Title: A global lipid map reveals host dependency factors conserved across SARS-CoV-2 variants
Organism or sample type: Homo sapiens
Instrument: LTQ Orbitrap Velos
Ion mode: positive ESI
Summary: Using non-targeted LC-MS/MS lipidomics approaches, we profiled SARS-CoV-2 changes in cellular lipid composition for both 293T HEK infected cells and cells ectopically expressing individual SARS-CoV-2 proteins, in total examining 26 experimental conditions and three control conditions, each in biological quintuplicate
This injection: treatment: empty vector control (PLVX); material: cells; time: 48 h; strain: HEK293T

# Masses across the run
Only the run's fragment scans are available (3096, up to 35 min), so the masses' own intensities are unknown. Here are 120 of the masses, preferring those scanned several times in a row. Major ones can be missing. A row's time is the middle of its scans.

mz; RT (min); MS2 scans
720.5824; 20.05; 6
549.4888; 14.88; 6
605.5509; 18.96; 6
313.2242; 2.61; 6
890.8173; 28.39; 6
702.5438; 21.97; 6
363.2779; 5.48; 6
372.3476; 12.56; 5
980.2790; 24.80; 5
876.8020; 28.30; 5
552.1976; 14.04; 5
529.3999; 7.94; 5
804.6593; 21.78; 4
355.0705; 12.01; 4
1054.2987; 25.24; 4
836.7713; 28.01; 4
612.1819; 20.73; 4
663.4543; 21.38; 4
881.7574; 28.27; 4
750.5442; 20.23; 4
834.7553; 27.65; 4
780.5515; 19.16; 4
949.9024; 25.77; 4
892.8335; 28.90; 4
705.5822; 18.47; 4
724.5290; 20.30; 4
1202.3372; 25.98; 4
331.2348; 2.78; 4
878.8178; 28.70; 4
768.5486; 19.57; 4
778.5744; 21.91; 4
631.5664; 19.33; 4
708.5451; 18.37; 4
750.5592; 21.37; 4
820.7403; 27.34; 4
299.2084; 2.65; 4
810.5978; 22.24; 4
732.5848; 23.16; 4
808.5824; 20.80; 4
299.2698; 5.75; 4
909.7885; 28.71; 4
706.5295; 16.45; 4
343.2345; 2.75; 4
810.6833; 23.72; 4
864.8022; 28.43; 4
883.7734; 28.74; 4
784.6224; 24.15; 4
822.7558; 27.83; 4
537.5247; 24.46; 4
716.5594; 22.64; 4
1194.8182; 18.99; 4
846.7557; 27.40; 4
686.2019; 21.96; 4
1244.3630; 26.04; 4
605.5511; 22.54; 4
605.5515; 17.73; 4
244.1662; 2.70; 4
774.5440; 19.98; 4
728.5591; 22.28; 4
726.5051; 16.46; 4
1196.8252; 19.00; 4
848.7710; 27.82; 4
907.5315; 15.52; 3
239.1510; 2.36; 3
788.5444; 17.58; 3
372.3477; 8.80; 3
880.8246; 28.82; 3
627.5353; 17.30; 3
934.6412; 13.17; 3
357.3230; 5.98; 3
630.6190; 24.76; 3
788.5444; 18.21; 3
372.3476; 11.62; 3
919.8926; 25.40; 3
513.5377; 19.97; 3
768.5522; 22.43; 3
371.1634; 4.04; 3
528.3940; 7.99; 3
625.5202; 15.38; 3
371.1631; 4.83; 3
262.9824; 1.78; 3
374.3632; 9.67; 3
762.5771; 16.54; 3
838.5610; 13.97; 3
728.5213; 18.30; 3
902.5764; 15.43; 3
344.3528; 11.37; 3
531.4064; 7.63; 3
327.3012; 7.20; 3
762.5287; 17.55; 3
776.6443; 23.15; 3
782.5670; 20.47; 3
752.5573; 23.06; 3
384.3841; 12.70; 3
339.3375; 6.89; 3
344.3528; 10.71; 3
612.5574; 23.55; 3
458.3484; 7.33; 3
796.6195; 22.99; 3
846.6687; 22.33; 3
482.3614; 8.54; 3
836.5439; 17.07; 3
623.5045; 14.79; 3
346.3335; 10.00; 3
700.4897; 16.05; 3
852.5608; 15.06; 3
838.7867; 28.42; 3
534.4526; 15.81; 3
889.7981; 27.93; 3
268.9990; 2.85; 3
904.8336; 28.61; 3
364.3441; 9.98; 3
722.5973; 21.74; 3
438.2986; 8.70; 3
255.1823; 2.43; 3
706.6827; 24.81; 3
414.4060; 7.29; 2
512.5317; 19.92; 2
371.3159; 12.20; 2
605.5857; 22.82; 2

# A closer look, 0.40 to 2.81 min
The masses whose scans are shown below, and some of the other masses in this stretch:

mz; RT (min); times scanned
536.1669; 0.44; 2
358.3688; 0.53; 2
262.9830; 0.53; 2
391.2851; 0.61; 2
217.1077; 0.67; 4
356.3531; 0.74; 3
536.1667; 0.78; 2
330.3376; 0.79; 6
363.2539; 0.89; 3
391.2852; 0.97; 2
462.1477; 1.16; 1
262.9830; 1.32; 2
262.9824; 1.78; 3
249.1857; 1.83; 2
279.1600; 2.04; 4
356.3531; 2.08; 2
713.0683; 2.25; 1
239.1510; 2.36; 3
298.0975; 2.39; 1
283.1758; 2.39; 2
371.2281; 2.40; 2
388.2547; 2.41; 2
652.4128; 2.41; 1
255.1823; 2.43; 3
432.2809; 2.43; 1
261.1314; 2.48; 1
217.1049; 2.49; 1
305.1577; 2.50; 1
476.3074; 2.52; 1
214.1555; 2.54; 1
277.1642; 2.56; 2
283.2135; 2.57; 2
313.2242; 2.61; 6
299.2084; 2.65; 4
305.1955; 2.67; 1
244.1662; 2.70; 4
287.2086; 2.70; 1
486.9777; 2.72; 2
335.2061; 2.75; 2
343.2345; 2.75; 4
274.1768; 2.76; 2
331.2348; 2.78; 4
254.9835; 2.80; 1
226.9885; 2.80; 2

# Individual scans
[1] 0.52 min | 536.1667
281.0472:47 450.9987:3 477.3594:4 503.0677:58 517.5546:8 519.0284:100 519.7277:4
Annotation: Reads as siloxane background ion. A better scan would help confirm this. Confidence 0.93.

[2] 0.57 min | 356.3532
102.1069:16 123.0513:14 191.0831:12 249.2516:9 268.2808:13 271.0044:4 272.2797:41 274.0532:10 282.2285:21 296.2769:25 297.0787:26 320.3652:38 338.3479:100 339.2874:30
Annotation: Ion formula probably C22H46NO2+. Much of the strong signal is not assigned to this ion.

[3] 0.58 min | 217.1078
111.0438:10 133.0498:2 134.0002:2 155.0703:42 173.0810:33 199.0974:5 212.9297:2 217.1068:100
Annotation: Precursor loses H2O to 199.0974. Ranked ion formulas (unconfirmed): C10H17O5+, score 0.90. The first would be C10H16O5 as [M+H]+. Assuming C10H17O5+: fragments: 199.0974 C10H15O4+, 173.0810 C8H13O4+, 155.0703 C8H11O3+, 133.0498 C5H9O4+, 111.0438 C6H7O2+.

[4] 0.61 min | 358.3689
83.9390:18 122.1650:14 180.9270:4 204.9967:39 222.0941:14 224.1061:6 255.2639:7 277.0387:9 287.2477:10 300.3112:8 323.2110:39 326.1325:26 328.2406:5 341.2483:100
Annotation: Ion formula probably C22H48NO2+. A better scan would help confirm this. Much of the strong signal is not assigned to this ion.

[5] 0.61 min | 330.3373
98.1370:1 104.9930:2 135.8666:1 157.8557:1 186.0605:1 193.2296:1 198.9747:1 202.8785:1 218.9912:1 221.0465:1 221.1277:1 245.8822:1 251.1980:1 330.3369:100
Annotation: Composition C20H44NO2+; not identified further. A better scan would help confirm this.

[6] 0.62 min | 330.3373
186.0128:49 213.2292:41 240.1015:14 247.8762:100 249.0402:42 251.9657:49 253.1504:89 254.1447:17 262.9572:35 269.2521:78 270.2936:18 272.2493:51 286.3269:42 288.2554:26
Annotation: Ion formula probably C20H44NO2+. Much of the strong signal is not assigned to this ion.

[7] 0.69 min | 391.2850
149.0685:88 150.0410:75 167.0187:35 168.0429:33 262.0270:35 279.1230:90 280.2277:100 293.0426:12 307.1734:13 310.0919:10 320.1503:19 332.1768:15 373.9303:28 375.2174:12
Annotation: Ion formula probably C24H39O4+. A better scan would help confirm this. Much of the strong signal is not assigned to this ion.

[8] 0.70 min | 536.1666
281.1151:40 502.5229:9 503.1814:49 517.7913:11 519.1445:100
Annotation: Reads as siloxane background ion. A better scan would help confirm this. Confidence 0.93.

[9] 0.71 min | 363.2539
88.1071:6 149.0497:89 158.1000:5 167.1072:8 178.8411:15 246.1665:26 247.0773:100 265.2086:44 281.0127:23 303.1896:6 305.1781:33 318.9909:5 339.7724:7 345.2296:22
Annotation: Ion formula probably C22H35O4+. A better scan would help confirm this. Much of the strong signal is not assigned to this ion.

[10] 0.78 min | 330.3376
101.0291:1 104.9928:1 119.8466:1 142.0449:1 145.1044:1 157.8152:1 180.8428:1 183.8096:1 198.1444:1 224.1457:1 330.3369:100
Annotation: Ion formula probably C20H44NO2+. A better scan would help confirm this.

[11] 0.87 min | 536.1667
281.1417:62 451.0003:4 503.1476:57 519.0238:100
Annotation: Reads as siloxane background ion. A better scan would help confirm this. Confidence 0.93.

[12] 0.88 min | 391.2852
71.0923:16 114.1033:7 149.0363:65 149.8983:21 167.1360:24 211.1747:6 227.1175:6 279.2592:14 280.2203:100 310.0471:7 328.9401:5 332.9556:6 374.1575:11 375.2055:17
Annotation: Ion formula probably C24H39O4+. A better scan would help confirm this. Much of the strong signal is not assigned to this ion.

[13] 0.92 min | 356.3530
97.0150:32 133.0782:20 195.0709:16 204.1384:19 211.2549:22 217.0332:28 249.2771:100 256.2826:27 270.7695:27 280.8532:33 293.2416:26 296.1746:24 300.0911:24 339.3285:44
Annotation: Composition C22H46NO2+; not identified further. Much of the strong signal is not assigned to this ion.

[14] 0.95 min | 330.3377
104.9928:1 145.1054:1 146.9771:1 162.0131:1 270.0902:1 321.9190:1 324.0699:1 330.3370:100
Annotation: Composition C20H44NO2+; not identified further. A better scan would help confirm this.

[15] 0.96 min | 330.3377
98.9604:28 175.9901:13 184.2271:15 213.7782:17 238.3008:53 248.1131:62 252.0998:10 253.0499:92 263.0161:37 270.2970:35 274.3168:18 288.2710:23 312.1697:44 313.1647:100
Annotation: Ion formula probably C20H44NO2+. A better scan would help confirm this. Much of the strong signal is not assigned to this ion.

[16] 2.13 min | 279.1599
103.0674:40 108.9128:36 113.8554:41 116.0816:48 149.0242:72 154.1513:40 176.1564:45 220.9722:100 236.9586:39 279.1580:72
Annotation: Ion formula probably C16H23O4+. A better scan would help confirm this.

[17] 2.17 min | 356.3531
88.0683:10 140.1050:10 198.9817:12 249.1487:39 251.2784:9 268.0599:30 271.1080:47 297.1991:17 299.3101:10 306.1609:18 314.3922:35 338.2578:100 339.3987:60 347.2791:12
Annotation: Composition C22H46NO2+; not identified further. A better scan would help confirm this. Much of the strong signal is not assigned to this ion.

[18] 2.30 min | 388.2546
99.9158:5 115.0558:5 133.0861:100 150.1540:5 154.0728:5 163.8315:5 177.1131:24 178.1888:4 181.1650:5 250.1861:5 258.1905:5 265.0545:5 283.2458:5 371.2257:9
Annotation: Ion formula probably C16H38NO9+. Another ion of the same compound would help confirm this. Confidence 0.83.
Peak assignments:
- 133.0861 C6H13O3+
- 177.1131 C8H17O4+

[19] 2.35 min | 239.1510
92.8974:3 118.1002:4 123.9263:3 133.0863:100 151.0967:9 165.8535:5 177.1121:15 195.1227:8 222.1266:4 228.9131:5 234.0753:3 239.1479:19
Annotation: Fragments with one fitting formula: 151.0967 C6H15O4+, 133.0863 C6H13O3+.

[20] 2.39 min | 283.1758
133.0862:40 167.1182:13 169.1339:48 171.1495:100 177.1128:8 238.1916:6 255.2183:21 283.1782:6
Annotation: Composition C12H27O7+; not identified further. Much of the strong signal is not assigned to this ion.

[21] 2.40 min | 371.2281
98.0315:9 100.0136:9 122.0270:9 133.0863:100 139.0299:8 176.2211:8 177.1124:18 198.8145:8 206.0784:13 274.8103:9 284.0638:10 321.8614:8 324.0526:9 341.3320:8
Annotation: Ion formula probably C16H35O9+. Confidence 0.63.
Peak assignments:
- 133.0863 C6H13O3+
- 177.1124 C8H17O4+

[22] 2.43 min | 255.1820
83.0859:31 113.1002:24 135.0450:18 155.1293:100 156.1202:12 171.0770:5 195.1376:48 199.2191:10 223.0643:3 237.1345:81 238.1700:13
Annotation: Fragments with one fitting formula: 155.1293 C7H15N4+, 83.0859 C6H11+.

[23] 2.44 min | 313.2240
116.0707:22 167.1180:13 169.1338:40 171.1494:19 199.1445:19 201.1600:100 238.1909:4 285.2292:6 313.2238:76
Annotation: Ranked ion formulas (unconfirmed): C15H29N4O3+, score 0.79. The first would be C15H28N4O3 as [M+H]+. Assuming C15H29N4O3+: fragments: 285.2292 C14H29N4O2+, 238.1909 C13H24N3O+, 201.1600 C10H21N2O2+, 199.1445 C10H19N2O2+, 171.1494 C9H19N2O+, 169.1338 C9H17N2O+, 167.1180 C9H15N2O+, 116.0707 C5H10NO2+.

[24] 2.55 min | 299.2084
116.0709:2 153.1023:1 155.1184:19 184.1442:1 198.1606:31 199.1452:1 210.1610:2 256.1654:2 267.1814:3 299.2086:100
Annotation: Ranked ion formulas (unconfirmed): C14H27N4O3+, score 0.84. The first would be C14H26N4O3 as [M+H]+. Assuming C14H27N4O3+: fragment formulas: 267.1814 C13H23N4O2+, 256.1654 C12H22N3O3+, 210.1610 C11H20N3O+, 199.1452 C10H19N2O2+, 198.1606 C10H20N3O+, 184.1442 C9H18N3O+, 155.1184 C8H15N2O+, 116.0709 C5H10NO2+.

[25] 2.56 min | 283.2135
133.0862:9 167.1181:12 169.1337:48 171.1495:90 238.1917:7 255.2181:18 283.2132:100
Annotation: Precursor loses CO to 255.2181. Fragments with one fitting formula: 171.1495 C9H19N2O+, 169.1337 C9H17N2O+, 167.1181 C9H15N2O+. Ranked ion formulas (unconfirmed): C14H27N4O2+, score 0.42.

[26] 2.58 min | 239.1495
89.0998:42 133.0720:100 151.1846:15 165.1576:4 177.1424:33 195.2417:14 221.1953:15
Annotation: Composition C10H23O6+; not identified further. A better scan would help confirm this. Much of the strong signal is not assigned to this ion.

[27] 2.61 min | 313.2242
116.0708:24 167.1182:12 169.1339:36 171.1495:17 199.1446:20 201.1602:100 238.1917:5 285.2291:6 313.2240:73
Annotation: Fragments with one fitting formula: 171.1495 C9H19N2O+, 169.1339 C9H17N2O+, 167.1182 C9H15N2O+, 116.0708 C5H10NO2+. Ranked ion formulas (unconfirmed): C15H29N4O3+, score 0.24.

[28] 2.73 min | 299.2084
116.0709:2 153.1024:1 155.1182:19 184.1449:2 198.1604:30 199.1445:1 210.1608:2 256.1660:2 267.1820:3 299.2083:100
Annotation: Ranked ion formulas (unconfirmed): C14H27N4O3+, score 0.69. The first would be C14H26N4O3 as [M+H]+. Assuming C14H27N4O3+: fragment formulas: 267.1820 C13H23N4O2+, 256.1660 C12H22N3O3+, 210.1608 C11H20N3O+, 199.1445 C10H19N2O2+, 198.1604 C10H20N3O+, 184.1449 C9H18N3O+, 155.1182 C8H15N2O+, 153.1024 C8H13N2O+, 116.0709 C5H10NO2+.

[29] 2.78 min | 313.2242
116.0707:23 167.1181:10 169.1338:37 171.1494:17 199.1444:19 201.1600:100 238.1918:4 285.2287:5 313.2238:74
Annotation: Fragments with one fitting formula: 171.1494 C9H19N2O+, 169.1338 C9H17N2O+, 167.1181 C9H15N2O+, 116.0707 C5H10NO2+. Ranked ion formulas (unconfirmed): C15H29N4O3+, score 0.24.

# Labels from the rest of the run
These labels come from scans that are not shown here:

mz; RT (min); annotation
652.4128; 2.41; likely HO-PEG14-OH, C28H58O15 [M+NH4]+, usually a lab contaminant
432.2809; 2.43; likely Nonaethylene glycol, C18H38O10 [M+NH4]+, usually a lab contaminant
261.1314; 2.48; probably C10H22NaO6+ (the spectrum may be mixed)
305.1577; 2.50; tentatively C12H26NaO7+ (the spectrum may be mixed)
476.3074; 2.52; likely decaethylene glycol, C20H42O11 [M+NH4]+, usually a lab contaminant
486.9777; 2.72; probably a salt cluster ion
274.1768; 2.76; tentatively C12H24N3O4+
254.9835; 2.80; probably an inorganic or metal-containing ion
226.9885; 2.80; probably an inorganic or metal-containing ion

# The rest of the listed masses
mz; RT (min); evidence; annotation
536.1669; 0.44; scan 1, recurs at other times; probably a siloxane background ion (perhaps background, or a peak's tail)
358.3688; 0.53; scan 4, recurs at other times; tentatively C22H48NO2+ (the spectrum may be mixed) (perhaps background, or a peak's tail)
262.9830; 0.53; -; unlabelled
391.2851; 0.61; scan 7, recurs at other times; tentatively C24H39O4+ (the spectrum may be mixed) (perhaps background, or a peak's tail)
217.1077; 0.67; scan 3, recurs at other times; unlabelled (perhaps background, or a peak's tail)
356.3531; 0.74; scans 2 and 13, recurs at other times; tentatively C22H46NO2+ (the spectrum may be mixed) (perhaps background, or a peak's tail)
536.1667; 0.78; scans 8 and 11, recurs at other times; probably a siloxane background ion (perhaps background, or a peak's tail)
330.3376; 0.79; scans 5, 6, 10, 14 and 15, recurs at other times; probably C20H44NO2+ (perhaps background, or a peak's tail)
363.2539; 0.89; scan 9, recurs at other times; tentatively C22H35O4+ (the spectrum may be mixed) (perhaps background, or a peak's tail)
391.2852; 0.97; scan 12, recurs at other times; tentatively C24H39O4+ (the spectrum may be mixed) (perhaps background, or a peak's tail)
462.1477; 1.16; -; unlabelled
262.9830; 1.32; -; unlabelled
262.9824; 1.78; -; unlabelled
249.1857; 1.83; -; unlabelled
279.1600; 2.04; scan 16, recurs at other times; tentatively C16H23O4+ (perhaps background, or a peak's tail)
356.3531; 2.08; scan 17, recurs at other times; probably C22H46NO2+ (the spectrum may be mixed) (perhaps background, or a peak's tail)
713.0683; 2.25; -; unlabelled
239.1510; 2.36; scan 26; probably C10H23O6+ (the spectrum may be mixed)
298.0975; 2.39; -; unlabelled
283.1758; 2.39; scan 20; probably C12H27O7+ (the spectrum may be mixed)
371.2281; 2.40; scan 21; tentatively C16H35O9+
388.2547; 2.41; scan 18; tentatively C16H38NO9+
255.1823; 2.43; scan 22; unlabelled
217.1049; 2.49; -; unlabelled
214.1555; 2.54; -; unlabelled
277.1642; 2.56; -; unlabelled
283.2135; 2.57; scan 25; unlabelled
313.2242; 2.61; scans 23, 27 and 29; unlabelled
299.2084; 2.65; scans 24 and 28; unlabelled
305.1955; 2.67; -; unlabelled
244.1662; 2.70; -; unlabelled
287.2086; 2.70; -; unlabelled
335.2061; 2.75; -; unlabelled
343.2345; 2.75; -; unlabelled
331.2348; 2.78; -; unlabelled